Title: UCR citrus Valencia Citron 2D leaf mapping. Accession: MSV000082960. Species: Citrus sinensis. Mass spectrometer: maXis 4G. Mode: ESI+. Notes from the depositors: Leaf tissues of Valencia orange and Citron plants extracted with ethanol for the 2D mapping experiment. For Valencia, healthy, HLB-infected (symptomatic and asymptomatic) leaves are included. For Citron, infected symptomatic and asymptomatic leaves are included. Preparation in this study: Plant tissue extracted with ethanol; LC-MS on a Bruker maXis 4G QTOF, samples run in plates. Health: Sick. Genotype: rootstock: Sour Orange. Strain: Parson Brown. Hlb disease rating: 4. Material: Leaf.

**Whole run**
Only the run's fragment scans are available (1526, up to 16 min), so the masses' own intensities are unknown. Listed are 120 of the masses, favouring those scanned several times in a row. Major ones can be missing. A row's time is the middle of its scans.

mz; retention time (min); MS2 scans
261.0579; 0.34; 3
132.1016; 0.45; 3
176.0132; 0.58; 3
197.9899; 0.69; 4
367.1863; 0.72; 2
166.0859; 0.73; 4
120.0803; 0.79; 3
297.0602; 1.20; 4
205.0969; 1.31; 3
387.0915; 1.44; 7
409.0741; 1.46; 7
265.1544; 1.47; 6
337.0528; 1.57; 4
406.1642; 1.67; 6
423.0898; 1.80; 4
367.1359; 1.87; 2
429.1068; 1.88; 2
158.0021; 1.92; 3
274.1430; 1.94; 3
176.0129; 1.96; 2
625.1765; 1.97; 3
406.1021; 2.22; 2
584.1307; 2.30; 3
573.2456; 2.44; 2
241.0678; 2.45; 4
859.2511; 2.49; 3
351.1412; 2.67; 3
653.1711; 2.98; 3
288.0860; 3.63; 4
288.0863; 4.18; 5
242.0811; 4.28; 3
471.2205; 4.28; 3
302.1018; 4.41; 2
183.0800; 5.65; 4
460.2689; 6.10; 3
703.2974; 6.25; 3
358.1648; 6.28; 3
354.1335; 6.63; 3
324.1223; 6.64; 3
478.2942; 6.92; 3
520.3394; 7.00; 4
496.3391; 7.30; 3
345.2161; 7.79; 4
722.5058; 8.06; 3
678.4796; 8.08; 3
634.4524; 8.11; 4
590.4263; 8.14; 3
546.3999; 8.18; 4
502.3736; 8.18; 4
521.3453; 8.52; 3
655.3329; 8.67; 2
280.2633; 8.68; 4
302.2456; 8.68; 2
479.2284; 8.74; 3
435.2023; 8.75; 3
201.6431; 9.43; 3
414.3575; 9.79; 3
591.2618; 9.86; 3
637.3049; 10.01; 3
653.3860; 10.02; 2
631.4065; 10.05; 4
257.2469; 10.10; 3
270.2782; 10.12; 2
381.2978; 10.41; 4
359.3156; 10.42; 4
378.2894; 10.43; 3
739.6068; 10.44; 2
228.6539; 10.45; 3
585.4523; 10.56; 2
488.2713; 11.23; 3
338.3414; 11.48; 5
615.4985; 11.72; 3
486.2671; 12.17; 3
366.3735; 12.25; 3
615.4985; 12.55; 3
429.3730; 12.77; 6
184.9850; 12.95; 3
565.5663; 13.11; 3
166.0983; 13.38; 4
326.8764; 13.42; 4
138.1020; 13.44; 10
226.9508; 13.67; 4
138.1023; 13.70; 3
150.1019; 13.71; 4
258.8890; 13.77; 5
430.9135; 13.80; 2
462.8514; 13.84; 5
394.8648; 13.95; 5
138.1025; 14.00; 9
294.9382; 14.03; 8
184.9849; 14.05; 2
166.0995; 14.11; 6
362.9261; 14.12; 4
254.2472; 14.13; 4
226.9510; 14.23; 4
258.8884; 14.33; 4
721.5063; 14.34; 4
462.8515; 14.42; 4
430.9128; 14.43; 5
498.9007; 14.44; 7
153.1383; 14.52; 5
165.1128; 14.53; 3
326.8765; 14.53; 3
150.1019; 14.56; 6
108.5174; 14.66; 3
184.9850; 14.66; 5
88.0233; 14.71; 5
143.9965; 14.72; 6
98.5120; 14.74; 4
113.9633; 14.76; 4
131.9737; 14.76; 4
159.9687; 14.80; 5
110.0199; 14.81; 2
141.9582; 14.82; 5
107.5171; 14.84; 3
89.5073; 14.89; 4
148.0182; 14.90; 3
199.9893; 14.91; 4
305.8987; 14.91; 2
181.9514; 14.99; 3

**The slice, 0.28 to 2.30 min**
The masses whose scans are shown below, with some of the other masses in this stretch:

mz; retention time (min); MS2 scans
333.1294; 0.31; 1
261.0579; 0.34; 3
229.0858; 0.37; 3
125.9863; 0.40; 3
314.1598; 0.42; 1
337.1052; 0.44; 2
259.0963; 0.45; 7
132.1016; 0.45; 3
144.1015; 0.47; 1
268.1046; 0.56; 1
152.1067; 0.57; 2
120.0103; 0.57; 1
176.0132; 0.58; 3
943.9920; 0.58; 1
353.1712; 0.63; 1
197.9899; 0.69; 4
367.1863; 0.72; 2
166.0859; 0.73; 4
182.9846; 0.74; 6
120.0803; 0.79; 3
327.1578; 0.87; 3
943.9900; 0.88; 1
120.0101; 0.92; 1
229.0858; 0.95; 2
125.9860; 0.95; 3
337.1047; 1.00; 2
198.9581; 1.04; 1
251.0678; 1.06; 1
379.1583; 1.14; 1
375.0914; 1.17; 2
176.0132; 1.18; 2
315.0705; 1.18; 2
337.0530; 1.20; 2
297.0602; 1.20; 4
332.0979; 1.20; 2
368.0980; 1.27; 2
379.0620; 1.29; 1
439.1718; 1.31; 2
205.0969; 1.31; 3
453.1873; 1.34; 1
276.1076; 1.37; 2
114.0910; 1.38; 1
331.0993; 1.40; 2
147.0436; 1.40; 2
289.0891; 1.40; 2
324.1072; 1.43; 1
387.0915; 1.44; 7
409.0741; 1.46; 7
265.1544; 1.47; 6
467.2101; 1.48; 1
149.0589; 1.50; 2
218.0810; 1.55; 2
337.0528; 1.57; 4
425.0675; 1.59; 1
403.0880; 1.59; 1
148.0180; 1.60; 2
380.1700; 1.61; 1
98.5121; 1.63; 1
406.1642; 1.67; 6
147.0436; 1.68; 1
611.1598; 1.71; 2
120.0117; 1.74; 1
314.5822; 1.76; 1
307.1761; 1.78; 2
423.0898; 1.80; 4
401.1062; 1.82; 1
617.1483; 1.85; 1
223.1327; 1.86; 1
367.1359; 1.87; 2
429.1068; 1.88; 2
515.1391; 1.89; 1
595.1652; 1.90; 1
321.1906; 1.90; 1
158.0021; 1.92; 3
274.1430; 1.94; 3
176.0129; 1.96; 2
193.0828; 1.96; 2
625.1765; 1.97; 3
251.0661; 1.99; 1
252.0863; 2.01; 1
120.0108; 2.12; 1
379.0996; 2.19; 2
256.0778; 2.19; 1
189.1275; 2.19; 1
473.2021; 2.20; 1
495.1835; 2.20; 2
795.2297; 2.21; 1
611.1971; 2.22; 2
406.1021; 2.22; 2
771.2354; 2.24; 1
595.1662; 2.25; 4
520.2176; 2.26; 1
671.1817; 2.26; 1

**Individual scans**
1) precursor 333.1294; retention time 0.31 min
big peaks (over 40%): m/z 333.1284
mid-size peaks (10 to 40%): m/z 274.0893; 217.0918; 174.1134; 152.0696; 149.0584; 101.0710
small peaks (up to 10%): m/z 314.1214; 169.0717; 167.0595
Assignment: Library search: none. Formula: undetermined. Small ions: 101.0710 C4H9N2O+.

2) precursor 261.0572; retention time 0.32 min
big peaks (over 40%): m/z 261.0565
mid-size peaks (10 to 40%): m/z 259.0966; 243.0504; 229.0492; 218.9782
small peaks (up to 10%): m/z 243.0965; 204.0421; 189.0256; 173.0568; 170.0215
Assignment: Best ion formula, uncertain: C8H14NaO8+. This ion alone may not settle the call.

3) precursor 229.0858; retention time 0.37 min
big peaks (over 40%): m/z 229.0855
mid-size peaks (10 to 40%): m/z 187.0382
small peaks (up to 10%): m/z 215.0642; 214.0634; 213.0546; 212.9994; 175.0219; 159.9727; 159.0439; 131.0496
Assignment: The ion is C14H13O3+.

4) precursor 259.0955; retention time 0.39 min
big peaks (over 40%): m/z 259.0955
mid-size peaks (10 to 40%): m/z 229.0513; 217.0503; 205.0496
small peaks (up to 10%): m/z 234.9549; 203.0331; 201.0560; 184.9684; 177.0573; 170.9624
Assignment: Best ion formula, uncertain: C15H15O4+.

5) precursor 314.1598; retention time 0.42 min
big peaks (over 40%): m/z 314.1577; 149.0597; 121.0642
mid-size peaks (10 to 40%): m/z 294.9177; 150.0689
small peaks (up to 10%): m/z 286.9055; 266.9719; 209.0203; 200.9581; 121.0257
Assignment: Best ion formula, uncertain: C15H24NO6+. This scan alone may not settle the call.
Fragment ions:
  314.1577 = C15H24NO6+ (precursor)
  149.0597 = C9H9O2+
  121.0642 = C8H9O+

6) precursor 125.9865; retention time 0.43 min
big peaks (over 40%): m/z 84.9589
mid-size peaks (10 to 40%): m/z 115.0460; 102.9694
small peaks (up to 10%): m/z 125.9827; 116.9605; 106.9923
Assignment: Likely calcium adduct ion: CaC3H4NO2+. This scan alone may not settle the call.

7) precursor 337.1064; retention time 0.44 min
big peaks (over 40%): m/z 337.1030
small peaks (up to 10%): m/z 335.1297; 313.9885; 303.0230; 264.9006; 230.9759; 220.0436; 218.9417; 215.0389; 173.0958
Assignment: Best ion formula, uncertain: C16H21N2O2S2+. This scan alone may not settle the call.

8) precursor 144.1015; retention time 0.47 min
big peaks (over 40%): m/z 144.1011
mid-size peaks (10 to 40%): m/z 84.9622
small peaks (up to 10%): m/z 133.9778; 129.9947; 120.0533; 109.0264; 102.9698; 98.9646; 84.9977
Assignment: Best ion formula, uncertain: C7H14NO2+.

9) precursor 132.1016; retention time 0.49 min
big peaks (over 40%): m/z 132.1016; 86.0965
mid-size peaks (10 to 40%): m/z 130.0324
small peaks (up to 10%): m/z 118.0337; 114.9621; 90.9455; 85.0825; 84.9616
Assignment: Likely formula C6H13NO2 ([M+H]+, ion C6H14NO2+). Likely class: Carboxylic acids and derivatives.
Fragment ions:
  132.1016 = C6H14NO2+ (precursor)
  86.0965 = C5H12N+ loss of CH2O2
Structure candidates for C6H13NO2 [M+H]+, most likely first:
  Isoleucine, CCC(C)C(N)C(=O)O: 0.20
  Leucine, CC(C)CC(N)C(=O)O: 0.05
  not listed: 0.75

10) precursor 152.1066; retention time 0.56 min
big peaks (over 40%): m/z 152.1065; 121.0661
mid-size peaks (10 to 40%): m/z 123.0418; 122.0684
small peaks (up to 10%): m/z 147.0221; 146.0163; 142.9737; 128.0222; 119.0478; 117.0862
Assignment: The ion is C9H14NO+. This scan alone may not settle the call.
Fragment ions:
  152.1065 = C9H14NO+ (precursor)
  121.0661 = C8H9O+ loss of CH5N

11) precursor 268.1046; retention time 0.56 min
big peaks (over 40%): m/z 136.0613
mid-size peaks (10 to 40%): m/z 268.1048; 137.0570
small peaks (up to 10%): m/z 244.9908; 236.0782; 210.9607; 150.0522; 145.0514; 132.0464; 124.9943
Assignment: Likely formula C10H13N5O4 ([M+H]+, ion C10H14N5O4+).
Fragment ions:
  268.1048 = C10H14N5O4+ (precursor)
  236.0782 = C9H10N5O3+ loss of CH4O
  150.0522 = C3H8N3O4+
  145.0514 = C7H5N4+
  137.0570 = C3H9N2O4+
  136.0613 = C5H6N5+
Structure candidates for C10H13N5O4 [M+H]+, most likely first:
  Adenosine, Nc1ncnc2c1ncn2C1OC(CO)C(O)C1O: 0.37
  2-(6-aminopurin-9-yl)-5-methoxyoxolane-3,4-diol, COC1OC(n2cnc3c(N)ncnc32)C(O)C1O: 0.06
  2-(hydroxymethyl)-5-(2-imino-1H-purin-9-yl)oxolane-3,4-diol, N=c1nc2c(c[nH]1)ncn2C1OC(CO)C(O)C1O: 0.05
  not listed: 0.52

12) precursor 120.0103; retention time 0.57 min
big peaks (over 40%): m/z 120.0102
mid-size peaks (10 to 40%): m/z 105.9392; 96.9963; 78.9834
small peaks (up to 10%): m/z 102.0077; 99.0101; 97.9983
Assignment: The ion is C3H6NO2S+. This scan alone may not settle the call.

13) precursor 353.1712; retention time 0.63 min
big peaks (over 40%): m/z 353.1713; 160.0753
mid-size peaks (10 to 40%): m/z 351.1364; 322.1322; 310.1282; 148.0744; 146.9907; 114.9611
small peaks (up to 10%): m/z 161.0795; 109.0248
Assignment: [M+H]+ of C17H24N2O6; a weak lead is CNCCc1c[nH]c2ccc(OC3OC(CO)C(O)C(O)C3O)cc12 or something close to it. This scan alone may not settle the call.
Fragment ions:
  353.1713 = C17H25N2O6+ (precursor)
  310.1282 = C15H20NO6+ loss of C2H5N
  160.0753 = C10H10NO+
  148.0744 = C9H10NO+

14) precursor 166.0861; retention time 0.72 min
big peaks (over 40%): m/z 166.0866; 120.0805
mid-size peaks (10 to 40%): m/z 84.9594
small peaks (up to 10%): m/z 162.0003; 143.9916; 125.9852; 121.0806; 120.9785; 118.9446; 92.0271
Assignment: [M+H]+ of C9H11NO2, probably Phenylalanine, NC(Cc1ccccc1)C(=O)O. This scan alone may not settle the call.
Fragment ions:
  166.0866 = C9H12NO2+ (precursor)
  120.0805 = C8H10N+ phenylalanine immonium
Structure candidates for C9H11NO2 [M+H]+, most likely first:
  Phenylalanine, NC(Cc1ccccc1)C(=O)O: 0.75
  not listed: 0.25

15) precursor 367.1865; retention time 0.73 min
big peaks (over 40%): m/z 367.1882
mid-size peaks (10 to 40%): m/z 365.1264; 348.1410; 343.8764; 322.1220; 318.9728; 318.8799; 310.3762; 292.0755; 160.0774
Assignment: The ion is C18H27N2O6+. This scan alone may not settle the call. Some main peaks are unassigned, so the spectrum may be mixed.

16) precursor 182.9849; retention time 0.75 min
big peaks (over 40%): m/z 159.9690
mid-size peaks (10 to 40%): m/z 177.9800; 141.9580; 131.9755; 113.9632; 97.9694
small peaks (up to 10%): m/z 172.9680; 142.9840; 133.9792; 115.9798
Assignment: Reads as inorganic or metal-containing ion.

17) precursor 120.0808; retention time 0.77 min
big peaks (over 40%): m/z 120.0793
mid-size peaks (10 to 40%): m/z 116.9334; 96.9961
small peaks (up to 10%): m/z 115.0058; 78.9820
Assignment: Best ion formula, uncertain: C8H10N+.

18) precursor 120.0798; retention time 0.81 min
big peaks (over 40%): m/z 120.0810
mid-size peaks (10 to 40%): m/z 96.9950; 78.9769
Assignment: Best ion formula, uncertain: C8H10N+. This scan alone may not settle the call.

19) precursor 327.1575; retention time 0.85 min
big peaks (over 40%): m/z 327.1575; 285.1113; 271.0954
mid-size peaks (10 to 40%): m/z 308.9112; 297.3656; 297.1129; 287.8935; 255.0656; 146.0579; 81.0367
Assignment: The ion is C20H23O4+. This scan alone may not settle the call.

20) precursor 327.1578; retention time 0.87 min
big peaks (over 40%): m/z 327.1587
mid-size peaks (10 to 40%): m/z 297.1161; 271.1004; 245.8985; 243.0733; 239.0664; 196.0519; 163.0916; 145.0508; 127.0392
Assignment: The ion is C20H23O4+. This scan alone may not settle the call. Some main peaks are unassigned, so the spectrum may be mixed.

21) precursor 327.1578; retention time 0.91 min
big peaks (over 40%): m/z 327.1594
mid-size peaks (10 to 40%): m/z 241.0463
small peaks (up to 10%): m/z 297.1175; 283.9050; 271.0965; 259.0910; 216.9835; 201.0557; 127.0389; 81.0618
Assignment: The ion is C20H23O4+. This scan alone may not settle the call.

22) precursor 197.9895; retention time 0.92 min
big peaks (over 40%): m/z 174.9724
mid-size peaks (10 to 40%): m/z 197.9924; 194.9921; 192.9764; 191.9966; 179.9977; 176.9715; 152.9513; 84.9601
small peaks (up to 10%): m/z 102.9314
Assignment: Reads as inorganic or metal-containing ion. This scan alone may not settle the call.

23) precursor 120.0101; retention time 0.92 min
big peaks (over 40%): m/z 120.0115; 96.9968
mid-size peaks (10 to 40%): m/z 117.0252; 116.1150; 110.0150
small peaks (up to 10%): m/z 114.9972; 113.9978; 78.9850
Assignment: Best ion formula, uncertain: C3H6NO2S+. This scan alone may not settle the call.

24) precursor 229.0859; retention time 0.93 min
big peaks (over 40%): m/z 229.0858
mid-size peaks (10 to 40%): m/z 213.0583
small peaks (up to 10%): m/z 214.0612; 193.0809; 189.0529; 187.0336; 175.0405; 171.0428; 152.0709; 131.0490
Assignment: Best ion formula, uncertain: C14H13O3+.

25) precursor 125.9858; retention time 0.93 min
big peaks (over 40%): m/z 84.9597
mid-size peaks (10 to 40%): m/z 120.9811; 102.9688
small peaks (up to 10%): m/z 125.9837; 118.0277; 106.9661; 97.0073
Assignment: Likely calcium adduct ion: CaC3H4NO2+. This scan alone may not settle the call.

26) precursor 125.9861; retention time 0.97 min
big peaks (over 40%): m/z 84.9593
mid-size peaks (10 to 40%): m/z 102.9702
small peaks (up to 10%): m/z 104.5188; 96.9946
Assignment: Likely iron adduct ion: FeC3H6N2+. This scan alone may not settle the call.

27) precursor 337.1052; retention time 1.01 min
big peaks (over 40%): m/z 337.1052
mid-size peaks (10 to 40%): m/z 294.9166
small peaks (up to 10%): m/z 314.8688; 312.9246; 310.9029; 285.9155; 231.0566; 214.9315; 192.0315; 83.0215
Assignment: Best ion formula, uncertain: C18H18NaO5+. This ion alone may not settle the call.

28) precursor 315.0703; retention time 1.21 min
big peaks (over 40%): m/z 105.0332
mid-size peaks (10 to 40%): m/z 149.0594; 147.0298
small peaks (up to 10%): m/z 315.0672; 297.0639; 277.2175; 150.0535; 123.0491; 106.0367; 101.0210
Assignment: The ion is C13H15O9+. This ion alone may not settle the call.
Fragment ions:
  315.0672 = C13H15O9+ (precursor)
  149.0594 = C9H9O2+
  147.0298 = C5H7O5+
  105.0332 = C7H5O+

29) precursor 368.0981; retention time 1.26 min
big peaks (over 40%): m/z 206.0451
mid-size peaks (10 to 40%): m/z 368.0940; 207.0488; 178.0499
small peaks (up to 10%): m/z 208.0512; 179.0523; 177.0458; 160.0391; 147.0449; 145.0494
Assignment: Likely formula C16H17NO9 ([M+H]+, ion C16H18NO9+).
Fragment ions:
  368.0940 = C16H18NO9+ (precursor)
  206.0451 = C10H8NO4+
  178.0499 = C9H8NO3+
  160.0391 = C9H6NO2+
  147.0449 = C9H7O2+
  145.0494 = C6H9O4+
Structure candidates for C16H17NO9 [M+H]+, most likely first:
  Xanthurenate-8-O-glucoside, O=C(O)c1cc(O)c2cccc(OC3OC(CO)C(O)C(O)C3O)c2n1: 0.15
  not listed: 0.85

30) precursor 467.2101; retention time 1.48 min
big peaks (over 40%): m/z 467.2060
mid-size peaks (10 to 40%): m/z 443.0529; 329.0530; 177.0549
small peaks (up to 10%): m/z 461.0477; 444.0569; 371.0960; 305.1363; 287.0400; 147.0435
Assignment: The ion is C18H36NaO12+. This ion alone may not settle the call.

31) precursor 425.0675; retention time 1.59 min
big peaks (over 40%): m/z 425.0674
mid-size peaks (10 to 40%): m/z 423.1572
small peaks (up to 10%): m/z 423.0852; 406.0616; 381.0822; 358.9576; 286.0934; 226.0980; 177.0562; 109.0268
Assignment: The ion is C16H18NaO12+. This ion alone may not settle the call.

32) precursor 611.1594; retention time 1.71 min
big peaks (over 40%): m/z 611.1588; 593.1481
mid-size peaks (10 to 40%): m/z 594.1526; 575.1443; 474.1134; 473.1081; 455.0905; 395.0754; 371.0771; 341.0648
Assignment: The ion is C27H31O16+.
Fragment ions:
  611.1588 = C27H31O16+ (precursor)
  593.1481 = C27H29O15+ loss of H2O
  473.1081 = C23H21O11+
  371.0771 = C19H15O8+
  341.0648 = C18H13O7+

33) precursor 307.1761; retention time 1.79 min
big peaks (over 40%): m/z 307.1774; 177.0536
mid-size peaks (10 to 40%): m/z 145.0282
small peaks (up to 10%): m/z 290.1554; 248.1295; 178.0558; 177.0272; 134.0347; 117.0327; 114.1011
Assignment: Likely formula C15H22N4O3 ([M+H]+, ion C15H23N4O3+). Likely class: Cinnamic acids and derivatives.
Fragment ions:
  307.1774 = C15H23N4O3+ (precursor)
  248.1295 = C14H18NO3+ loss of CH5N3
  177.0536 = C10H9O3+
  145.0282 = C9H5O2+
  134.0347 = C6H4N3O+
  117.0327 = C8H5O+
  114.1011 = C5H12N3+
Structure candidates for C15H22N4O3 [M+H]+, most likely first:
  Feruloyl agmatine, COc1cc(C=CC(=O)NCCCCNC(=N)N)ccc1O: 0.43
  not listed: 0.57

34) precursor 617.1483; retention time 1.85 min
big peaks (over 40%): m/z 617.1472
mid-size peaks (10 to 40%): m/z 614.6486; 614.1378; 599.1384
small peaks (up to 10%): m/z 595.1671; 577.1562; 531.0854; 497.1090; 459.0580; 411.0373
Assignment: [M+Na]+ of C27H30O15; best candidate, uncertain: Vicenin 2, O=c1cc(-c2ccc(O)cc2)oc2c(C3OC(CO)C(O)C(O)C3O)c(O)c(C3OC(CO)C(O)C(O)C3O)c(O)c12. Likely class: Flavonoids. This scan alone may not settle the call.
Fragment ions:
  617.1472 = C27H30NaO15+ (precursor)
  599.1384 = C27H28NaO14+ loss of H2O
  459.0580 = C21H15O12+
Structure candidates for C27H30O15 [M+Na]+, most likely first:
  Vicenin 2, O=c1cc(-c2ccc(O)cc2)oc2c(C3OC(CO)C(O)C(O)C3O)c(O)c(C3OC(CO)C(O)C(O)C3O)c(O)c12: 0.56
  not listed: 0.44

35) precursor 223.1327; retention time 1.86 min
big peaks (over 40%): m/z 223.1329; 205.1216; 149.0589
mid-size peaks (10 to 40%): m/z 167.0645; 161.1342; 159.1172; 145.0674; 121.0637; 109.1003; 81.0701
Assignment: The ion is C13H19O3+.
Fragment ions:
  223.1329 = C13H19O3+ (precursor)
  205.1216 = C13H17O2+ loss of H2O
  159.1172 = C12H15+ loss of CH2O2 + H2O
  149.0589 = C9H9O2+ loss of C4H10O
  121.0637 = C8H9O+
  109.1003 = C8H13+
  81.0701 = C6H9+

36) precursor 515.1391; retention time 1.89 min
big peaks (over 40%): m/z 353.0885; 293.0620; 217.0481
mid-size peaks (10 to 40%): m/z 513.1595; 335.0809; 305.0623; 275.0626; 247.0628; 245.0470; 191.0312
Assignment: The ion is C22H27O14+. This scan alone may not settle the call.
Fragment ions:
  353.0885 = C16H17O9+
  335.0809 = C9H19O13+
  275.0626 = C7H15O11+
  217.0481 = C12H9O4+

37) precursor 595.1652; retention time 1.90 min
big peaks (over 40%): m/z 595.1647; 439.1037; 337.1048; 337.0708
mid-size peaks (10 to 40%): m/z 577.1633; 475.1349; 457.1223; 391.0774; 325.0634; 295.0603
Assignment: Appears at about the same time as scan 34, and the two masses fit one molecule, C27H30O15, as [M+Na]+ there and [M+H]+ here. That would make the ion C27H31O15+.
Fragment ions:
  595.1647 = C27H31O15+ (precursor)
  457.1223 = C16H25O15+
  439.1037 = C16H23O14+
  337.1048 = C20H17O5+
  337.0708 = C19H13O6+
  295.0603 = C17H11O5+
Structure candidates for C27H30O15 [M+H]+, most likely first:
  Vicenin 2, O=c1cc(-c2ccc(O)cc2)oc2c(C3OC(CO)C(O)C(O)C3O)c(O)c(C3OC(CO)C(O)C(O)C3O)c(O)c12: 0.10
  not listed: 0.90

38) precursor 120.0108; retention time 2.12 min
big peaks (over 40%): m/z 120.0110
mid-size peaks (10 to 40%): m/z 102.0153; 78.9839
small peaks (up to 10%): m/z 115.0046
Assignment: Best ion formula, uncertain: C3H6NO2S+.

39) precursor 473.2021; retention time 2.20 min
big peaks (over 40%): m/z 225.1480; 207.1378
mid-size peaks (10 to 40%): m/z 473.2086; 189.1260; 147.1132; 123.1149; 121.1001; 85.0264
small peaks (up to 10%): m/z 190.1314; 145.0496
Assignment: Likely formula C22H32O11 ([M+H]+, ion C22H33O11+).
Fragment ions:
  225.1480 = C13H21O3+
  207.1378 = C13H19O2+
  189.1260 = C13H17O+
  145.0496 = C6H9O4+
  121.1001 = C9H13+

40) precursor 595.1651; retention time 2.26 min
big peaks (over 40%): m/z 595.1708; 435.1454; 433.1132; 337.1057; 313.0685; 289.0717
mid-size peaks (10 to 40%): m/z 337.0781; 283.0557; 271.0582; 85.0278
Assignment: Best ion formula, uncertain: C27H31O15+.
Fragment ions:
  595.1708 = C27H31O15+ (precursor)
  433.1132 = C21H21O10+
  337.1057 = C20H17O5+
  337.0781 = C12H17O11+
  313.0685 = C17H13O6+
  289.0717 = C15H13O6+
  271.0582 = C15H11O5+
  85.0278 = C4H5O2+

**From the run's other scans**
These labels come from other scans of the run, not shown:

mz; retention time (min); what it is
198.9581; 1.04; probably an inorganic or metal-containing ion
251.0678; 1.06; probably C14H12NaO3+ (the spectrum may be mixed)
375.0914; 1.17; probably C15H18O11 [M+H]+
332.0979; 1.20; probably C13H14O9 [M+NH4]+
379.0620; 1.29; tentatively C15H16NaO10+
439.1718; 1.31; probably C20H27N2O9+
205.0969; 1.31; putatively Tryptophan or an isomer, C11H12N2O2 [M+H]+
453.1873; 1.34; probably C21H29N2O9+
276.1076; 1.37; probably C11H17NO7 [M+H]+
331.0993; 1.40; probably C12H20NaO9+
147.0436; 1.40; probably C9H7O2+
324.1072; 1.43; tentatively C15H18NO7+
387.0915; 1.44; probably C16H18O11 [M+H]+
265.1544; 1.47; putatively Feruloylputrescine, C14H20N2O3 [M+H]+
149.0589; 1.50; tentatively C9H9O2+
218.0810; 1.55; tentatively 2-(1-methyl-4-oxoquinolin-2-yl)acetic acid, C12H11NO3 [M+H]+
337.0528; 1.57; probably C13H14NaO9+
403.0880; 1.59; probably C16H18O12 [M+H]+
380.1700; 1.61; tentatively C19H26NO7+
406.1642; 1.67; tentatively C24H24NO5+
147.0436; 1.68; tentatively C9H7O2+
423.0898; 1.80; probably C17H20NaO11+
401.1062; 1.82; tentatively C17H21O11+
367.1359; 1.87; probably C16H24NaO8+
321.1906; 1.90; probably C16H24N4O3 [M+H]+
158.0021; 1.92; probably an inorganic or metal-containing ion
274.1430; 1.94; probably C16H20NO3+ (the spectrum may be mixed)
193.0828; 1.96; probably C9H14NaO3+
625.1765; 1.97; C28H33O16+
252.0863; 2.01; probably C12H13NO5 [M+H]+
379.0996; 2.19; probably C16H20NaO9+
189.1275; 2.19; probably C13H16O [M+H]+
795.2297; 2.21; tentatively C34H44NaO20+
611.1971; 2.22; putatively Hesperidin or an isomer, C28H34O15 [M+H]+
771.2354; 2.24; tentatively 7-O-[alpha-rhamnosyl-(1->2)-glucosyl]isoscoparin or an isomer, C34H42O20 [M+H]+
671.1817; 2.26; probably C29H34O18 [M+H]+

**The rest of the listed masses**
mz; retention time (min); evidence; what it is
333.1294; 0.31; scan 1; not assigned
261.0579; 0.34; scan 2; tentatively C8H14NaO8+
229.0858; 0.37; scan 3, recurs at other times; probably C14H13O3+ (perhaps background, or a peak's tail)
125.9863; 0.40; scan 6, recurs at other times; probably a calcium adduct ion (perhaps background, or a peak's tail)
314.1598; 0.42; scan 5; tentatively C15H24NO6+
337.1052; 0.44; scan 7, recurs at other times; tentatively C16H21N2O2S2+ (perhaps background, or a peak's tail)
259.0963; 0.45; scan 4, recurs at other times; tentatively C15H15O4+ (perhaps background, or a peak's tail)
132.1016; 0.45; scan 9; probably C6H13NO2 [M+H]+
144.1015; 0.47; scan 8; tentatively C7H14NO2+
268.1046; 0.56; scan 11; probably C10H13N5O4 [M+H]+
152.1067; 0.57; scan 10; probably C9H14NO+
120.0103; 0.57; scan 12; probably C3H6NO2S+
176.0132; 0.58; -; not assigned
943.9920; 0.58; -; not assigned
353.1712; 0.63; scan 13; tentatively CNCCc1c[nH]c2ccc(OC3OC(CO)C(O)C(O)C3O)cc12 or an isomer, C17H24N2O6 [M+H]+
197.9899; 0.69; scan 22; probably an inorganic or metal-containing ion
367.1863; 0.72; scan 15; probably C18H27N2O6+ (the spectrum may be mixed)
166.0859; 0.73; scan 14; likely Phenylalanine, C9H11NO2 [M+H]+
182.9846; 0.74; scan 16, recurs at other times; probably an inorganic or metal-containing ion (perhaps background, or a peak's tail)
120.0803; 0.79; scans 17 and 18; tentatively C8H10N+
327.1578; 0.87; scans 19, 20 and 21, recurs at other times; probably C20H23O4+ (perhaps background, or a peak's tail)
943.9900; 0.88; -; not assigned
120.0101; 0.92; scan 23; tentatively C3H6NO2S+
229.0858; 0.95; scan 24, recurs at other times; tentatively C14H13O3+ (perhaps background, or a peak's tail)
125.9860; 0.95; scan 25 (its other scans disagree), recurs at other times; probably a calcium adduct ion (perhaps background, or a peak's tail)
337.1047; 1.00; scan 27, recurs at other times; tentatively C18H18NaO5+ (perhaps background, or a peak's tail)
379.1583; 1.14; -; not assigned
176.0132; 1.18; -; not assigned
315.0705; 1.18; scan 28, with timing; probably [M+H]+ of the molecule that gives 332.0979 (C13H14O9)
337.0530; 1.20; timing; probably [M+Na]+ of the molecule that gives 332.0979 (C13H14O9)
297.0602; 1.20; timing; probably [M+H-H2O]+ of the molecule that gives 332.0979 (C13H14O9)
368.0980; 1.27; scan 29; probably C16H17NO9 [M+H]+
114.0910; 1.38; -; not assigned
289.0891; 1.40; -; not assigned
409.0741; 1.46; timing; probably [M+Na]+ of the molecule that gives 387.0915 (C16H18O11)
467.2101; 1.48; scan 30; probably C18H36NaO12+
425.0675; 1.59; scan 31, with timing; probably [M+Na]+ of the molecule that gives 403.0880 (C16H18O12)
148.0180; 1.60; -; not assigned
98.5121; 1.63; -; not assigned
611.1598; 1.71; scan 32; C27H31O16+
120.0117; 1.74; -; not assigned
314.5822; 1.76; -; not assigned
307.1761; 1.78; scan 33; probably C15H22N4O3 [M+H]+
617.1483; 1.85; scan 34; tentatively Vicenin 2, C27H30O15 [M+Na]+
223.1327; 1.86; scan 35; C13H19O3+
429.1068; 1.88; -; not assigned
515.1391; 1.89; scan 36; probably C22H27O14+
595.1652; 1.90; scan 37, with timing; probably [M+H]+ of the molecule that gives 617.1483 (tentatively Vicenin 2)
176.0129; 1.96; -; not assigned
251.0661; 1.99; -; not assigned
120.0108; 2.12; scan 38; tentatively C3H6NO2S+
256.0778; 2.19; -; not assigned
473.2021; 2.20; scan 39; probably C22H32O11 [M+H]+
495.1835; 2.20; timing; probably [M+Na]+ of the molecule that gives 473.2021 (C22H32O11)
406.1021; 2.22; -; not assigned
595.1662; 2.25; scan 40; tentatively C27H31O15+
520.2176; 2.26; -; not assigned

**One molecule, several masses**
- At 1.20 min, 4 masses probably come from one molecule, C13H14O9: 332.0979 [M+NH4]+, 315.0705 [M+H]+, 337.0530 [M+Na]+ and 297.0602 [M+H-H2O]+.
- At 1.44 min, 2 masses probably come from one molecule, C16H18O11: 387.0915 [M+H]+ and 409.0741 [M+Na]+.
- At 1.59 min, 2 masses probably come from one molecule, C16H18O12: 403.0880 [M+H]+ and 425.0675 [M+Na]+.
- At 1.85 min, 2 masses probably come from one molecule, tentatively Vicenin 2 (C27H30O15): 617.1483 [M+Na]+ and 595.1652 [M+H]+.
- At 2.20 min, 2 masses probably come from one molecule, C22H32O11: 473.2021 [M+H]+ and 495.1835 [M+Na]+.